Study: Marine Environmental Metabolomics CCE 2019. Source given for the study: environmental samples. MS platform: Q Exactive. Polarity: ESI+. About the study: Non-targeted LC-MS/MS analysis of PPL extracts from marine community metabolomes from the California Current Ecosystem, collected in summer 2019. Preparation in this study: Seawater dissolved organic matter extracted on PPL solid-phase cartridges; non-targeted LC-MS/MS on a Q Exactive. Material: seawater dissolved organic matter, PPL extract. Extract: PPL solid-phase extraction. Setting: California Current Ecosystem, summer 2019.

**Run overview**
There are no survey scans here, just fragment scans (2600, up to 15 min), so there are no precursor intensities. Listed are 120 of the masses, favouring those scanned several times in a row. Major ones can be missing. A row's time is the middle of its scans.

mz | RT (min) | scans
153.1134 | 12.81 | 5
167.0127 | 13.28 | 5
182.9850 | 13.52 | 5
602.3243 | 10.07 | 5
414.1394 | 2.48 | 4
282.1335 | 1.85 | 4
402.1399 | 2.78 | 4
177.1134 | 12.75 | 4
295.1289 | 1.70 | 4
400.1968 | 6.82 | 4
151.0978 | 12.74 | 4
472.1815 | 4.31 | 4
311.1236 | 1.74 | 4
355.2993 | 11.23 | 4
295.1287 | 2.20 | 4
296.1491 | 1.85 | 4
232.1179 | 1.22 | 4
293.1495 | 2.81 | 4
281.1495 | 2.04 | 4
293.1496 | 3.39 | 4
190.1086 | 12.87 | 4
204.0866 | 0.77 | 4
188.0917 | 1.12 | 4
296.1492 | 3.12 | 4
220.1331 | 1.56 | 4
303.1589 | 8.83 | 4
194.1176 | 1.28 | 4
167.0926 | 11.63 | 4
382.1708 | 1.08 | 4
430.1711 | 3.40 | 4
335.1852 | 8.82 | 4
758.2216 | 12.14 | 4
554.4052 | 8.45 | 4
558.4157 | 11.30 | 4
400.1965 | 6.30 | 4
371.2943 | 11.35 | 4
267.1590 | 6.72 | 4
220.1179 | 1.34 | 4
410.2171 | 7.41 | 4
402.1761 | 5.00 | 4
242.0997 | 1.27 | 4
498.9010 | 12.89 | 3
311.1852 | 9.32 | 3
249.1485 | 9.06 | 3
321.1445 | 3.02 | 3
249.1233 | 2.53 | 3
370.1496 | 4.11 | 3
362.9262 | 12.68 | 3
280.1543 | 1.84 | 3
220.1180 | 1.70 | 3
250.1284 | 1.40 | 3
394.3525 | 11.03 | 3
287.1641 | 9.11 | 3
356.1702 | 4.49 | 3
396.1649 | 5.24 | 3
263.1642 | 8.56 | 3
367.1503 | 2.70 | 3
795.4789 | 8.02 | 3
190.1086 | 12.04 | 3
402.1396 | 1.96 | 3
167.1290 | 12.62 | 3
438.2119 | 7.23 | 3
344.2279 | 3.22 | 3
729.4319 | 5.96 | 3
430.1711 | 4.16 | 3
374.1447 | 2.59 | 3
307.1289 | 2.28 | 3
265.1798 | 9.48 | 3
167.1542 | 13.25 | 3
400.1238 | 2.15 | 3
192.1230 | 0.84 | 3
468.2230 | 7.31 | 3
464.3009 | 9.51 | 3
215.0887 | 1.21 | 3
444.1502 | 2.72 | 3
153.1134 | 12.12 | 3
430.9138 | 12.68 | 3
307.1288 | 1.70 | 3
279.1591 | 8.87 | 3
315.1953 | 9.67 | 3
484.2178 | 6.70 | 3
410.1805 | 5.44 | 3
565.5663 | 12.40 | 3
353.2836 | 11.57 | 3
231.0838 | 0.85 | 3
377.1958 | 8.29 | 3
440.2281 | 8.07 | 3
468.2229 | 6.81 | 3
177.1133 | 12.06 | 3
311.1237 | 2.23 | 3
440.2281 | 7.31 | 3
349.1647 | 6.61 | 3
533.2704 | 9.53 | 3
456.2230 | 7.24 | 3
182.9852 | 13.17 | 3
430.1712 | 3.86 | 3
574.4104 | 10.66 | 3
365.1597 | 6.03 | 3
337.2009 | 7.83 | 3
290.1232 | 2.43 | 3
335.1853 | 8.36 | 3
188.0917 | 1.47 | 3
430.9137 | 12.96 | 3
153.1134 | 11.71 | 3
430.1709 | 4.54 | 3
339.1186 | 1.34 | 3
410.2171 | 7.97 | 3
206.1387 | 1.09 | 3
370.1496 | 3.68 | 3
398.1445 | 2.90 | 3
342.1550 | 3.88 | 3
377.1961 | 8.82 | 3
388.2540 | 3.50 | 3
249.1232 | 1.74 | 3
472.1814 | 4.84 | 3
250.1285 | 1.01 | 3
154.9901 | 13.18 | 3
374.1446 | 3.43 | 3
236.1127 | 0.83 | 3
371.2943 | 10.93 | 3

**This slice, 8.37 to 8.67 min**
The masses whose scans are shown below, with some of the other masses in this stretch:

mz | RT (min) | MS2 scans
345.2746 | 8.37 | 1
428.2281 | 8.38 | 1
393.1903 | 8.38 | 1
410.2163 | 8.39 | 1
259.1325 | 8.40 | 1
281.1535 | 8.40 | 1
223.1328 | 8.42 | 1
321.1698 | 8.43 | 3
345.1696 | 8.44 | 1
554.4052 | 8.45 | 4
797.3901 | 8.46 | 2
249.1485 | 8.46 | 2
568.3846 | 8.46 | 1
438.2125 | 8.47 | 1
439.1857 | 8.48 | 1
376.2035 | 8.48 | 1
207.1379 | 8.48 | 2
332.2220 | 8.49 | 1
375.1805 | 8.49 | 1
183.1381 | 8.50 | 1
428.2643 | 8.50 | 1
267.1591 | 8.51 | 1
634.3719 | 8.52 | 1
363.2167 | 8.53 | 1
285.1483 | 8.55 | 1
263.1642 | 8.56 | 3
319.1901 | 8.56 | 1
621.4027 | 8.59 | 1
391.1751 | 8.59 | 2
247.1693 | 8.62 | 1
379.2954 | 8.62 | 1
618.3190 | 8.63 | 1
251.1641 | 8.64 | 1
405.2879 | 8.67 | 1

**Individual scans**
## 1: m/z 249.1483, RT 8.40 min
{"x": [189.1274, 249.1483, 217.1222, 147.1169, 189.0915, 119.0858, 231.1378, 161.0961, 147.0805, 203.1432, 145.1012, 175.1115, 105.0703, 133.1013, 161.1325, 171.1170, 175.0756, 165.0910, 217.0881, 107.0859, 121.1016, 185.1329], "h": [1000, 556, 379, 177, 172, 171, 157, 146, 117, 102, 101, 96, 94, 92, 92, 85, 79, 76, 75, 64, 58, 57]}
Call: The ion is C15H21O3+.
Assigned peaks: 105.0703: C8H9+ | 107.0859: C8H11+ | 119.0858: C9H11+ | 121.1016: C9H13+ | 147.0805: C10H11O+ | 147.1169: C11H15+ | 161.0961: C11H13O+ | 161.1325: C12H17+ | 165.0910: C10H13O2+ | 171.1170: C13H15+ | 175.0756: C11H11O2+ | 175.1115: C12H15O+ | 185.1329: C14H17+ | 189.0915: C12H13O2+ | 189.1274: C13H17O+ | 203.1432: C14H19O+ | 217.1222: C14H17O2+ | 231.1378: C15H19O2+ | 249.1483: precursor

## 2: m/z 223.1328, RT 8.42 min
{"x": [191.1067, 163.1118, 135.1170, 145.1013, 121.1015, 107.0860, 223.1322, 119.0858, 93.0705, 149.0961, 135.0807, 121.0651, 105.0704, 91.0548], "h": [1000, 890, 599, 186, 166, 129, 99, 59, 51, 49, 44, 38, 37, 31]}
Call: The ion is C13H19O3+.
Assigned peaks: 93.0705: C7H9+ | 107.0860: C8H11+ | 119.0858: C9H11+ | 121.1015: C9H13+ | 135.0807: C9H11O+ | 135.1170: C10H15+ | 149.0961: C10H13O+ | 163.1118: C11H15O+ | 191.1067: C12H15O2+ | 223.1322: precursor

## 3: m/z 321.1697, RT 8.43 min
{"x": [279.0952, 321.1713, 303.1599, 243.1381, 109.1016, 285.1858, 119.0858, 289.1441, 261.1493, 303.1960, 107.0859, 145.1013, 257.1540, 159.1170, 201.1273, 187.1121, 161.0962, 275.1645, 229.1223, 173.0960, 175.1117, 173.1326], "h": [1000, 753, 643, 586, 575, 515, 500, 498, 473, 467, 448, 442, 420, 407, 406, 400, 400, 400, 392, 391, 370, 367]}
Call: Likely formula C18H24O5 ([M+H]+, ion C18H25O5+).
Assigned peaks: 107.0859: C8H11+ | 109.1016: C8H13+ | 119.0858: C9H11+ | 159.1170: C12H15+ | 161.0962: C11H13O+ | 173.0960: C12H13O+ | 173.1326: C13H17+ | 175.1117: C12H15O+ | 187.1121: C13H15O+ | 201.1273: C14H17O+ | 229.1223: C15H17O2+ | 243.1381: C16H19O2+ | 257.1540: C17H21O2+ | 261.1493: C16H21O3+ | 275.1645: C17H23O3+ | 289.1441: C17H21O4+ | 303.1599: C18H23O4+ | 321.1713: precursor

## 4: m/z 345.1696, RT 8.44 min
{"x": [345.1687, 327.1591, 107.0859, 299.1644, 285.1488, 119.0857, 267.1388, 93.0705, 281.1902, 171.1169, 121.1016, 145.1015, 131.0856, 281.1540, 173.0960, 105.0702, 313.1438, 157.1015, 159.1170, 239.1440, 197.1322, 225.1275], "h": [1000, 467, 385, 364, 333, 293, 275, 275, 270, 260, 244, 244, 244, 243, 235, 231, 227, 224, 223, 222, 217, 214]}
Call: The ion is C20H25O5+.
Assigned peaks: 93.0705: C7H9+ | 105.0702: C8H9+ | 107.0859: C8H11+ | 119.0857: C9H11+ | 121.1016: C9H13+ | 131.0856: C10H11+ | 157.1015: C12H13+ | 159.1170: C12H15+ | 171.1169: C13H15+ | 173.0960: C12H13O+ | 197.1322: C15H17+ | 225.1275: C16H17O+ | 239.1440: C17H19O+ | 267.1388: C18H19O2+ | 281.1540: C19H21O2+ | 285.1488: C18H21O3+ | 299.1644: C19H23O3+ | 313.1438: C19H21O4+ | 327.1591: C20H23O4+ | 345.1687: precursor

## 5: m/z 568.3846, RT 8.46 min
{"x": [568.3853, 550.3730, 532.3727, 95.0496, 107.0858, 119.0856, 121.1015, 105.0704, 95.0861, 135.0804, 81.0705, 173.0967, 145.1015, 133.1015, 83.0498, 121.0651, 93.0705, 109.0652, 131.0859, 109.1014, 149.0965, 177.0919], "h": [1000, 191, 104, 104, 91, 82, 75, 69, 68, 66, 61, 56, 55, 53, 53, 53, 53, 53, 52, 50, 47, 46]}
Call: Ion formula probably C31H54NO8+.
Assigned peaks: 81.0705: C6H9+ | 83.0498: C5H7O+ | 93.0705: C7H9+ | 95.0496: C6H7O+ | 95.0861: C7H11+ | 105.0704: C8H9+ | 107.0858: C8H11+ | 109.0652: C7H9O+ | 109.1014: C8H13+ | 119.0856: C9H11+ | 121.0651: C8H9O+ | 121.1015: C9H13+ | 131.0859: C10H11+ | 135.0804: C9H11O+ | 149.0965: C10H13O+ | 173.0967: C12H13O+ | 177.0919: C11H13O2+ | 550.3730: C31H52NO7+ | 568.3853: precursor

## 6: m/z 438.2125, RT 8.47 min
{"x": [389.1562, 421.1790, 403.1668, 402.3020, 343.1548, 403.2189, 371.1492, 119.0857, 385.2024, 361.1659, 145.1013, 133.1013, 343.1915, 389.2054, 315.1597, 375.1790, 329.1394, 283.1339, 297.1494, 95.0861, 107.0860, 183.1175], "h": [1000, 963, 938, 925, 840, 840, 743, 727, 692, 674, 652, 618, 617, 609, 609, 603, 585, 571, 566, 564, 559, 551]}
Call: Likely formula C22H28O8 ([M+NH4]+, ion C22H32NO8+).
Assigned peaks: 95.0861: C7H11+ | 107.0860: C8H11+ | 119.0857: C9H11+ | 183.1175: C14H15+ | 297.1494: C19H21O3+ | 315.1597: C19H23O4+ | 329.1394: C19H21O5+ | 343.1548: C20H23O5+ | 343.1915: C21H27O4+ | 361.1659: C20H25O6+ | 371.1492: C21H23O6+

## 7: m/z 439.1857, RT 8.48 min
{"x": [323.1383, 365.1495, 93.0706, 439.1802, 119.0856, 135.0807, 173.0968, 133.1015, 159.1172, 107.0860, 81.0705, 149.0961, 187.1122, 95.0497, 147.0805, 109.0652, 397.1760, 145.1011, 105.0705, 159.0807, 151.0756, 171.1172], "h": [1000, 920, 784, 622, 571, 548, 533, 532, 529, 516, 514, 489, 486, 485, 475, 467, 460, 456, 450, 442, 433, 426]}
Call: Likely formula C24H26N2O6 ([M+H]+, ion C24H27N2O6+). This scan alone may not settle the call.
Assigned peaks: 81.0705: C6H9+ | 93.0706: C7H9+ | 95.0497: C6H7O+ | 105.0705: C8H9+ | 107.0860: C8H11+ | 109.0652: C7H9O+ | 119.0856: C9H11+ | 135.0807: C9H11O+ | 147.0805: C10H11O+ | 149.0961: C10H13O+ | 151.0756: C9H11O2+ | 159.0807: C11H11O+ | 159.1172: C12H15+ | 171.1172: C13H15+ | 173.0968: C12H13O+ | 187.1122: C13H15O+ | 365.1495: C21H21N2O4+ | 397.1760: C22H25N2O5+

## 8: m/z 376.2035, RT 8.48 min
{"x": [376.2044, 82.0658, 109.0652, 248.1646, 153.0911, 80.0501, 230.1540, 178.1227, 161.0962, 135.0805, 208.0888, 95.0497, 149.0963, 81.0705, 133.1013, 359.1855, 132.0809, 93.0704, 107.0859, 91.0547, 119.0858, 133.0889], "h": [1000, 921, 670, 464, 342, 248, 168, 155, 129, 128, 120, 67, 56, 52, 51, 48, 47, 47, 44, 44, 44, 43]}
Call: Low-mass fragments fit 149.0963 C10H13O+, 135.0805 C9H11O+, 132.0809 C9H10N+, 109.0652 C7H9O+, 95.0497 C6H7O+, 93.0704 C7H9+, 82.0658 C5H8N+, 81.0705 C6H9+, 80.0501 C5H6N+. Ranked ion formulas (unconfirmed): C22H31ClNO2+ 0.47. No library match.

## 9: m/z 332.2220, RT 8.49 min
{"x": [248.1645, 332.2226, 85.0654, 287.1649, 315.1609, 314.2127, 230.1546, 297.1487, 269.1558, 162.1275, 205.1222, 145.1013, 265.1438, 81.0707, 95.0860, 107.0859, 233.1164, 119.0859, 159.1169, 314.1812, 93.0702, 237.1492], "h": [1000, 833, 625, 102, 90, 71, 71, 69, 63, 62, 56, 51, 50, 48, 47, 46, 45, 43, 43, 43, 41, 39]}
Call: The ion is C20H30NO3+.
Assigned peaks: 81.0707: C6H9+ | 85.0654: C5H9O+ | 93.0702: C7H9+ | 95.0860: C7H11+ | 107.0859: C8H11+ | 119.0859: C9H11+ | 159.1169: C12H15+ | 162.1275: C11H16N+ | 205.1222: C13H17O2+ | 230.1546: C15H20NO+ | 248.1645: C15H22NO2+ | 287.1649: C18H23O3+ | 314.2127: C20H28NO2+ | 332.2226: precursor

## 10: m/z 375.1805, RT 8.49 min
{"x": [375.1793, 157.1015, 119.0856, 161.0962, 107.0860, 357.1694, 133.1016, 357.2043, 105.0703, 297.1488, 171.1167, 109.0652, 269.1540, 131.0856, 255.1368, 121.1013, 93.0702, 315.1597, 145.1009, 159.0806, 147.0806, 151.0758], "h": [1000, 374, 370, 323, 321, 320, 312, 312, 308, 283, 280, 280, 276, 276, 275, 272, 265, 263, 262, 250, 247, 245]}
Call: The ion is C21H27O6+.
Assigned peaks: 93.0702: C7H9+ | 105.0703: C8H9+ | 107.0860: C8H11+ | 109.0652: C7H9O+ | 119.0856: C9H11+ | 121.1013: C9H13+ | 131.0856: C10H11+ | 147.0806: C10H11O+ | 151.0758: C9H11O2+ | 157.1015: C12H13+ | 159.0806: C11H11O+ | 161.0962: C11H13O+ | 171.1167: C13H15+ | 269.1540: C18H21O2+ | 297.1488: C19H21O3+ | 315.1597: C19H23O4+ | 357.1694: C21H25O5+ | 375.1793: precursor

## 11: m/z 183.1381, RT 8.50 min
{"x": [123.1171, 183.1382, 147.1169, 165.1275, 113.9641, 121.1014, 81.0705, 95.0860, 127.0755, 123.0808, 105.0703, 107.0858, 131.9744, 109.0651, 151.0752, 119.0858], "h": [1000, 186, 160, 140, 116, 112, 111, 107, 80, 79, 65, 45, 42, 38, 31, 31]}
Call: Likely formula C11H18O2 ([M+H]+, ion C11H19O2+).
Assigned peaks: 81.0705: C6H9+ | 95.0860: C7H11+ | 105.0703: C8H9+ | 107.0858: C8H11+ | 121.1014: C9H13+ | 123.0808: C8H11O+ | 123.1171: C9H15+ | 127.0755: C7H11O2+ | 147.1169: C11H15+ | 165.1275: C11H17O+ | 183.1382: precursor
Possible structures for C11H18O2 [M+H]+ (probability): CC1(C)CCCC2(C)OC(=O)CC12 (0.09) | 6-(3-hexenyl)tetrahydro-2H-pyran-2-one, CCC=CCCC1CCCC(=O)O1 (0.07) | none of these (0.84)

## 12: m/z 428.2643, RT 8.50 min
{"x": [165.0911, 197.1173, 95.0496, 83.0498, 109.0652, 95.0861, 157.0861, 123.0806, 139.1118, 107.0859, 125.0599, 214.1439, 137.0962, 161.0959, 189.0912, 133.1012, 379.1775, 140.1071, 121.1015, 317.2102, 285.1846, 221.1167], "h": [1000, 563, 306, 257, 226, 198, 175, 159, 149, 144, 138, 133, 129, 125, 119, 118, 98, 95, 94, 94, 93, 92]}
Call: Likely formula C22H37NO7 ([M+H]+, ion C22H38NO7+).
Assigned peaks: 83.0498: C5H7O+ | 95.0496: C6H7O+ | 95.0861: C7H11+ | 107.0859: C8H11+ | 109.0652: C7H9O+ | 121.1015: C9H13+ | 123.0806: C8H11O+ | 125.0599: C7H9O2+ | 137.0962: C9H13O+ | 139.1118: C9H15O+ | 140.1071: C8H14NO+ | 157.0861: C8H13O3+ | 161.0959: C11H13O+ | 165.0911: C10H13O2+ | 189.0912: C12H13O2+ | 197.1173: C11H17O3+ | 214.1439: C11H20NO3+ | 221.1167: C13H17O3+ | 285.1846: C19H25O2+

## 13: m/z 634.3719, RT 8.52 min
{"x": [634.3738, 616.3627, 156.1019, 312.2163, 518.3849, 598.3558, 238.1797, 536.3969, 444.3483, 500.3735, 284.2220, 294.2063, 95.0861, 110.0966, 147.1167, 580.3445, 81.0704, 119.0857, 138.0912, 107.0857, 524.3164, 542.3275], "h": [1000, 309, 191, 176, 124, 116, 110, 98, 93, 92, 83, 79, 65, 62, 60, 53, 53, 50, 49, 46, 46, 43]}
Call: Losses from the precursor: H2O to 616.3627, H3PO4 to 536.3969. Low-mass fragments fit 156.1019 C8H14NO2+, 147.1167 C11H15+, 138.0912 C8H12NO+, 119.0857 C9H11+, 110.0966 C7H12N+, 107.0857 C8H11+, 95.0861 C7H11+, 81.0704 C6H9+. Formula: undetermined. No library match.

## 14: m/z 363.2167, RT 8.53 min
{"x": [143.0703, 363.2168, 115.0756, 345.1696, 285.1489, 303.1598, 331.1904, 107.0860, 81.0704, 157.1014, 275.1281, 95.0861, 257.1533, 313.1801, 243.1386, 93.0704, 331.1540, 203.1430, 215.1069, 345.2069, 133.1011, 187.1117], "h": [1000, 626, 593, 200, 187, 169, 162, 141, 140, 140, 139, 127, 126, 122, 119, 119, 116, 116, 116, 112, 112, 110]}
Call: The ion is C21H31O5+.
Assigned peaks: 81.0704: C6H9+ | 93.0704: C7H9+ | 95.0861: C7H11+ | 107.0860: C8H11+ | 115.0756: C6H11O2+ | 143.0703: C7H11O3+ | 157.1014: C12H13+ | 187.1117: C13H15O+ | 203.1430: C14H19O+ | 215.1069: C14H15O2+ | 243.1386: C16H19O2+ | 257.1533: C17H21O2+ | 275.1281: C16H19O4+ | 285.1489: C18H21O3+ | 303.1598: C18H23O4+ | 313.1801: C20H25O3+ | 331.1904: C20H27O4+ | 345.2069: C21H29O4+ | 363.2168: precursor

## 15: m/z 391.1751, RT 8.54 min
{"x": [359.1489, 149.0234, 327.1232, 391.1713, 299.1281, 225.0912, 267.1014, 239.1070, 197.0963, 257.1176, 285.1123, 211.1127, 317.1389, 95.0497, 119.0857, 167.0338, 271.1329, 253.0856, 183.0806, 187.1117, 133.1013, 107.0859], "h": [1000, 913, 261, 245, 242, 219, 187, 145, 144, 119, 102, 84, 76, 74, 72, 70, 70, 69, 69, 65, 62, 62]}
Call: Likely formula C21H26O7 ([M+H]+, ion C21H27O7+).
Assigned peaks: 95.0497: C6H7O+ | 107.0859: C8H11+ | 119.0857: C9H11+ | 149.0234: C8H5O3+ | 167.0338: C8H7O4+ | 183.0806: C13H11O+ | 187.1117: C13H15O+ | 197.0963: C14H13O+ | 211.1127: C15H15O+ | 225.0912: C15H13O2+ | 239.1070: C16H15O2+ | 257.1176: C16H17O3+ | 271.1329: C17H19O3+ | 285.1123: C17H17O4+ | 299.1281: C18H19O4+ | 317.1389: C18H21O5+ | 327.1232: C19H19O5+ | 359.1489: C20H23O6+

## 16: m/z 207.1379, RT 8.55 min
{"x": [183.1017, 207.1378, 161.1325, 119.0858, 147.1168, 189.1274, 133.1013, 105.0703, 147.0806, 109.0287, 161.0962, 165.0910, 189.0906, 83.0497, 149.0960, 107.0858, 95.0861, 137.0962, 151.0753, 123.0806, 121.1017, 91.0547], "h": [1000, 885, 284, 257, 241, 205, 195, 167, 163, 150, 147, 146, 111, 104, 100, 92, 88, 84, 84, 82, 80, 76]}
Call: The ion is C13H19O2+.
Assigned peaks: 83.0497: C5H7O+ | 91.0547: C7H7+ | 95.0861: C7H11+ | 105.0703: C8H9+ | 107.0858: C8H11+ | 109.0287: C6H5O2+ | 119.0858: C9H11+ | 121.1017: C9H13+ | 123.0806: C8H11O+ | 137.0962: C9H13O+ | 147.0806: C10H11O+ | 147.1168: C11H15+ | 149.0960: C10H13O+ | 151.0753: C9H11O2+ | 161.0962: C11H13O+ | 161.1325: C12H17+ | 165.0910: C10H13O2+ | 189.1274: C13H17O+ | 207.1378: precursor

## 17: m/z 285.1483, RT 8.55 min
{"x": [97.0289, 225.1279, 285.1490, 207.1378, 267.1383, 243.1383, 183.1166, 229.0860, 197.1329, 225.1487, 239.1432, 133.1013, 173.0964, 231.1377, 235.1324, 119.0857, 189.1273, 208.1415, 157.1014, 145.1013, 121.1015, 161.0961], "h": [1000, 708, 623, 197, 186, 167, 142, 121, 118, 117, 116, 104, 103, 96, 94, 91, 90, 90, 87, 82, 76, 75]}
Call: The ion is C18H21O3+.
Assigned peaks: 97.0289: C5H5O2+ | 119.0857: C9H11+ | 121.1015: C9H13+ | 157.1014: C12H13+ | 161.0961: C11H13O+ | 173.0964: C12H13O+ | 183.1166: C14H15+ | 189.1273: C13H17O+ | 197.1329: C15H17+ | 225.1279: C16H17O+ | 229.0860: C14H13O3+ | 231.1377: C15H19O2+ | 235.1324: C14H19O3+ | 239.1432: C17H19O+ | 243.1383: C16H19O2+ | 267.1383: C18H19O2+ | 285.1490: precursor

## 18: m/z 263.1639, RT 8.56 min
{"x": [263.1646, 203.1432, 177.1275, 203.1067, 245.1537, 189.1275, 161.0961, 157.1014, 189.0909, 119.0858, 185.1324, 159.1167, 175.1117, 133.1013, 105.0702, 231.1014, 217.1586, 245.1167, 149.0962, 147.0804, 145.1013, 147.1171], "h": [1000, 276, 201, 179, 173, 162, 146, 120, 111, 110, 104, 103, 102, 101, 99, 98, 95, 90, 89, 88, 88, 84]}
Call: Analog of Damsin (C=C1C(=O)OC2C1CCC(C)C1CCC(=O)C12C); mass difference +14.0157, +CH2. So [M+H]+ of C16H22O3. Treat the relationship as a lead only.
Assigned peaks: 105.0702: C8H9+ | 119.0858: C9H11+ | 147.0804: C10H11O+ | 147.1171: C11H15+ | 149.0962: C10H13O+ | 157.1014: C12H13+ | 159.1167: C12H15+ | 161.0961: C11H13O+ | 175.1117: C12H15O+ | 185.1324: C14H17+ | 189.0909: C12H13O2+ | 189.1275: C13H17O+ | 203.1067: C13H15O2+ | 203.1432: C14H19O+ | 217.1586: C15H21O+ | 245.1537: C16H21O2+ | 263.1646: precursor

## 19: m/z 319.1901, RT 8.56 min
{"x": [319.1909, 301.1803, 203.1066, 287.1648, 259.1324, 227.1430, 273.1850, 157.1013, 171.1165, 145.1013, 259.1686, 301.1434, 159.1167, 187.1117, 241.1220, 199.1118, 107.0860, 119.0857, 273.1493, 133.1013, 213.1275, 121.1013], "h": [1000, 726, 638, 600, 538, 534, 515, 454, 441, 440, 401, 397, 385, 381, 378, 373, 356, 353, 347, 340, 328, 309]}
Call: The ion is C19H27O4+.
Assigned peaks: 107.0860: C8H11+ | 119.0857: C9H11+ | 121.1013: C9H13+ | 157.1013: C12H13+ | 159.1167: C12H15+ | 171.1165: C13H15+ | 187.1117: C13H15O+ | 199.1118: C14H15O+ | 203.1066: C13H15O2+ | 213.1275: C15H17O+ | 227.1430: C16H19O+ | 241.1220: C16H17O2+ | 273.1493: C17H21O3+ | 273.1850: C18H25O2+ | 287.1648: C18H23O3+ | 301.1803: C19H25O3+ | 319.1909: precursor

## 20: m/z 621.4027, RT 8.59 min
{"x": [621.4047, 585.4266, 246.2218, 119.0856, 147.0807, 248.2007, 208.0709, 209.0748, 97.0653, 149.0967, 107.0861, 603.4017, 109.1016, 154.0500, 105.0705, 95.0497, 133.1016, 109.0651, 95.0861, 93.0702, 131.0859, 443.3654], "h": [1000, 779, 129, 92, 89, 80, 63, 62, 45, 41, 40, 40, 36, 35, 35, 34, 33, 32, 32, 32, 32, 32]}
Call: Losses from the precursor: HCl to 585.4266. Low-mass fragments fit 149.0967 C10H13O+, 119.0856 C9H11+, 107.0861 C8H11+, 97.0653 C6H9O+. Formula: undetermined. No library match.

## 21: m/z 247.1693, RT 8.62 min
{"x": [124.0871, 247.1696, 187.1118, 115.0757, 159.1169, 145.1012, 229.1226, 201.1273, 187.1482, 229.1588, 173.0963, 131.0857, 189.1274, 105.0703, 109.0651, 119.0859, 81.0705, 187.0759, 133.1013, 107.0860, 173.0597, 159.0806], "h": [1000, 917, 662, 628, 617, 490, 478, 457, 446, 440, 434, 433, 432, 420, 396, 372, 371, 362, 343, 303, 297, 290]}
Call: The ion is C16H23O2+.
Assigned peaks: 81.0705: C6H9+ | 105.0703: C8H9+ | 107.0860: C8H11+ | 109.0651: C7H9O+ | 115.0757: C6H11O2+ | 119.0859: C9H11+ | 131.0857: C10H11+ | 159.0806: C11H11O+ | 159.1169: C12H15+ | 173.0963: C12H13O+ | 187.1118: C13H15O+ | 187.1482: C14H19+ | 189.1274: C13H17O+ | 201.1273: C14H17O+ | 229.1588: C16H21O+ | 247.1696: precursor

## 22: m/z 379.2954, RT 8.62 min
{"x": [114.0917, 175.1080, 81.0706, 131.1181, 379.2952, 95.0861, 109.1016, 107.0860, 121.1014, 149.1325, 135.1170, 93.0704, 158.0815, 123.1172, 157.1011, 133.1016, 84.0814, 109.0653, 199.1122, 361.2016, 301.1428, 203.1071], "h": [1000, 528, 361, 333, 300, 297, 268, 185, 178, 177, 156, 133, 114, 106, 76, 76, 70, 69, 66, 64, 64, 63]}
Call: Likely formula C22H38N2O3 ([M+H]+, ion C22H39N2O3+).
Assigned peaks: 81.0706: C6H9+ | 84.0814: C5H10N+ | 93.0704: C7H9+ | 95.0861: C7H11+ | 107.0860: C8H11+ | 109.0653: C7H9O+ | 109.1016: C8H13+ | 114.0917: C6H12NO+ | 121.1014: C9H13+ | 123.1172: C9H15+ | 131.1181: C6H15N2O+ | 135.1170: C10H15+ | 149.1325: C11H17+ | 157.1011: C12H13+ | 158.0815: C7H12NO3+ | 175.1080: C7H15N2O3+ | 199.1122: C14H15O+ | 203.1071: C13H15O2+ | 379.2952: precursor

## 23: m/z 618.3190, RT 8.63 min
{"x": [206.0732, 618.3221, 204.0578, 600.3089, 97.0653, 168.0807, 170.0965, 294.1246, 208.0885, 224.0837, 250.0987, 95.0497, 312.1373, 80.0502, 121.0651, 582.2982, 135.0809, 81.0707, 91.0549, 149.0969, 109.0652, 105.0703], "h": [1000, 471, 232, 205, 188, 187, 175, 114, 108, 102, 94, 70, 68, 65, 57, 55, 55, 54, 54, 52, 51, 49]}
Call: Losses from the precursor: H2O to 600.3089. Low-mass fragments fit 170.0965 C12H12N+, 149.0969 C10H13O+, 135.0809 C9H11O+, 121.0651 C8H9O+, 109.0652 C7H9O+, 97.0653 C6H9O+, 95.0497 C6H7O+, 91.0549 C7H7+, 80.0502 C5H6N+. Ranked ion formulas (unconfirmed): C34H49ClNO7+ 0.10. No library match.

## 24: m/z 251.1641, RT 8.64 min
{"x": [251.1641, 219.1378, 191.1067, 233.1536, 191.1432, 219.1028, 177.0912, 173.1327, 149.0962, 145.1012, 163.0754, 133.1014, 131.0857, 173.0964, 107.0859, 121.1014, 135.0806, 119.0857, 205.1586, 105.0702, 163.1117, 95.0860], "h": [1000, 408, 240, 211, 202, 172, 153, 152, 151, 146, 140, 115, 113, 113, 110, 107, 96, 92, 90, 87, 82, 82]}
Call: Likely formula C15H22O3 ([M+H]+, ion C15H23O3+).
Assigned peaks: 95.0860: C7H11+ | 105.0702: C8H9+ | 107.0859: C8H11+ | 119.0857: C9H11+ | 121.1014: C9H13+ | 131.0857: C10H11+ | 135.0806: C9H11O+ | 149.0962: C10H13O+ | 163.0754: C10H11O2+ | 163.1117: C11H15O+ | 173.0964: C12H13O+ | 173.1327: C13H17+ | 177.0912: C11H13O2+ | 191.1067: C12H15O2+ | 191.1432: C13H19O+ | 205.1586: C14H21O+ | 219.1378: C14H19O2+ | 233.1536: C15H21O2+ | 251.1641: precursor

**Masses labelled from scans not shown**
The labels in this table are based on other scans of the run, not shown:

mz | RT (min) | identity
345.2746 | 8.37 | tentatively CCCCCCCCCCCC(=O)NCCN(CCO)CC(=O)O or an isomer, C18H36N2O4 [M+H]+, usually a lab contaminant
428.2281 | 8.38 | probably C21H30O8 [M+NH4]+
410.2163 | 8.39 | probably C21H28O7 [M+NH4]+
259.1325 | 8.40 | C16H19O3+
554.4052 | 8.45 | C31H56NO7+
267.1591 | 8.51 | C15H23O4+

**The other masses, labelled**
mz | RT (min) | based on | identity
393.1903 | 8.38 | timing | probably [M+H-H2O]+ of the molecule that gives 428.2281 (C21H30O8)
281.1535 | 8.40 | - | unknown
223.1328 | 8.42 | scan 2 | C13H19O3+
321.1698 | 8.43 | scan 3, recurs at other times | probably C18H24O5 [M+H]+ (perhaps background, or a peak's tail)
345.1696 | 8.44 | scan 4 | C20H25O5+
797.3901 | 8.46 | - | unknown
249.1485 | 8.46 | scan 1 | C15H21O3+
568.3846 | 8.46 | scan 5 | tentatively C31H54NO8+
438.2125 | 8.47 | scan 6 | probably C22H28O8 [M+NH4]+
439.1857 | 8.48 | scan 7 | probably C24H26N2O6 [M+H]+
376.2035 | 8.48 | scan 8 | unknown
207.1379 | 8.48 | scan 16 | C13H19O2+
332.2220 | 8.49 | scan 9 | C20H30NO3+
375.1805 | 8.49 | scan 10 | C21H27O6+
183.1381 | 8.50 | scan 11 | probably C11H18O2 [M+H]+
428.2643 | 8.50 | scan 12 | probably C22H37NO7 [M+H]+
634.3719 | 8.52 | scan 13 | unknown
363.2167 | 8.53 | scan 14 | C21H31O5+
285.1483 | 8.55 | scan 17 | C18H21O3+
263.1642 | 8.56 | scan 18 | probably C16H22O3 [M+H]+
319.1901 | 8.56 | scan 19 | C19H27O4+
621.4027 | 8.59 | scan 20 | unknown
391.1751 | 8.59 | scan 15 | probably C21H26O7 [M+H]+
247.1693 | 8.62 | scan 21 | C16H23O2+
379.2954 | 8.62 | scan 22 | probably C22H38N2O3 [M+H]+
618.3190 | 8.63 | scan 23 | unknown
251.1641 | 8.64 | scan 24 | probably C15H22O3 [M+H]+
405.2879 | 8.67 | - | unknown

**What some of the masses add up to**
- At 8.38 min, 2 masses probably come from one molecule, C21H30O8: 428.2281 [M+NH4]+ and 393.1903 [M+H-H2O]+.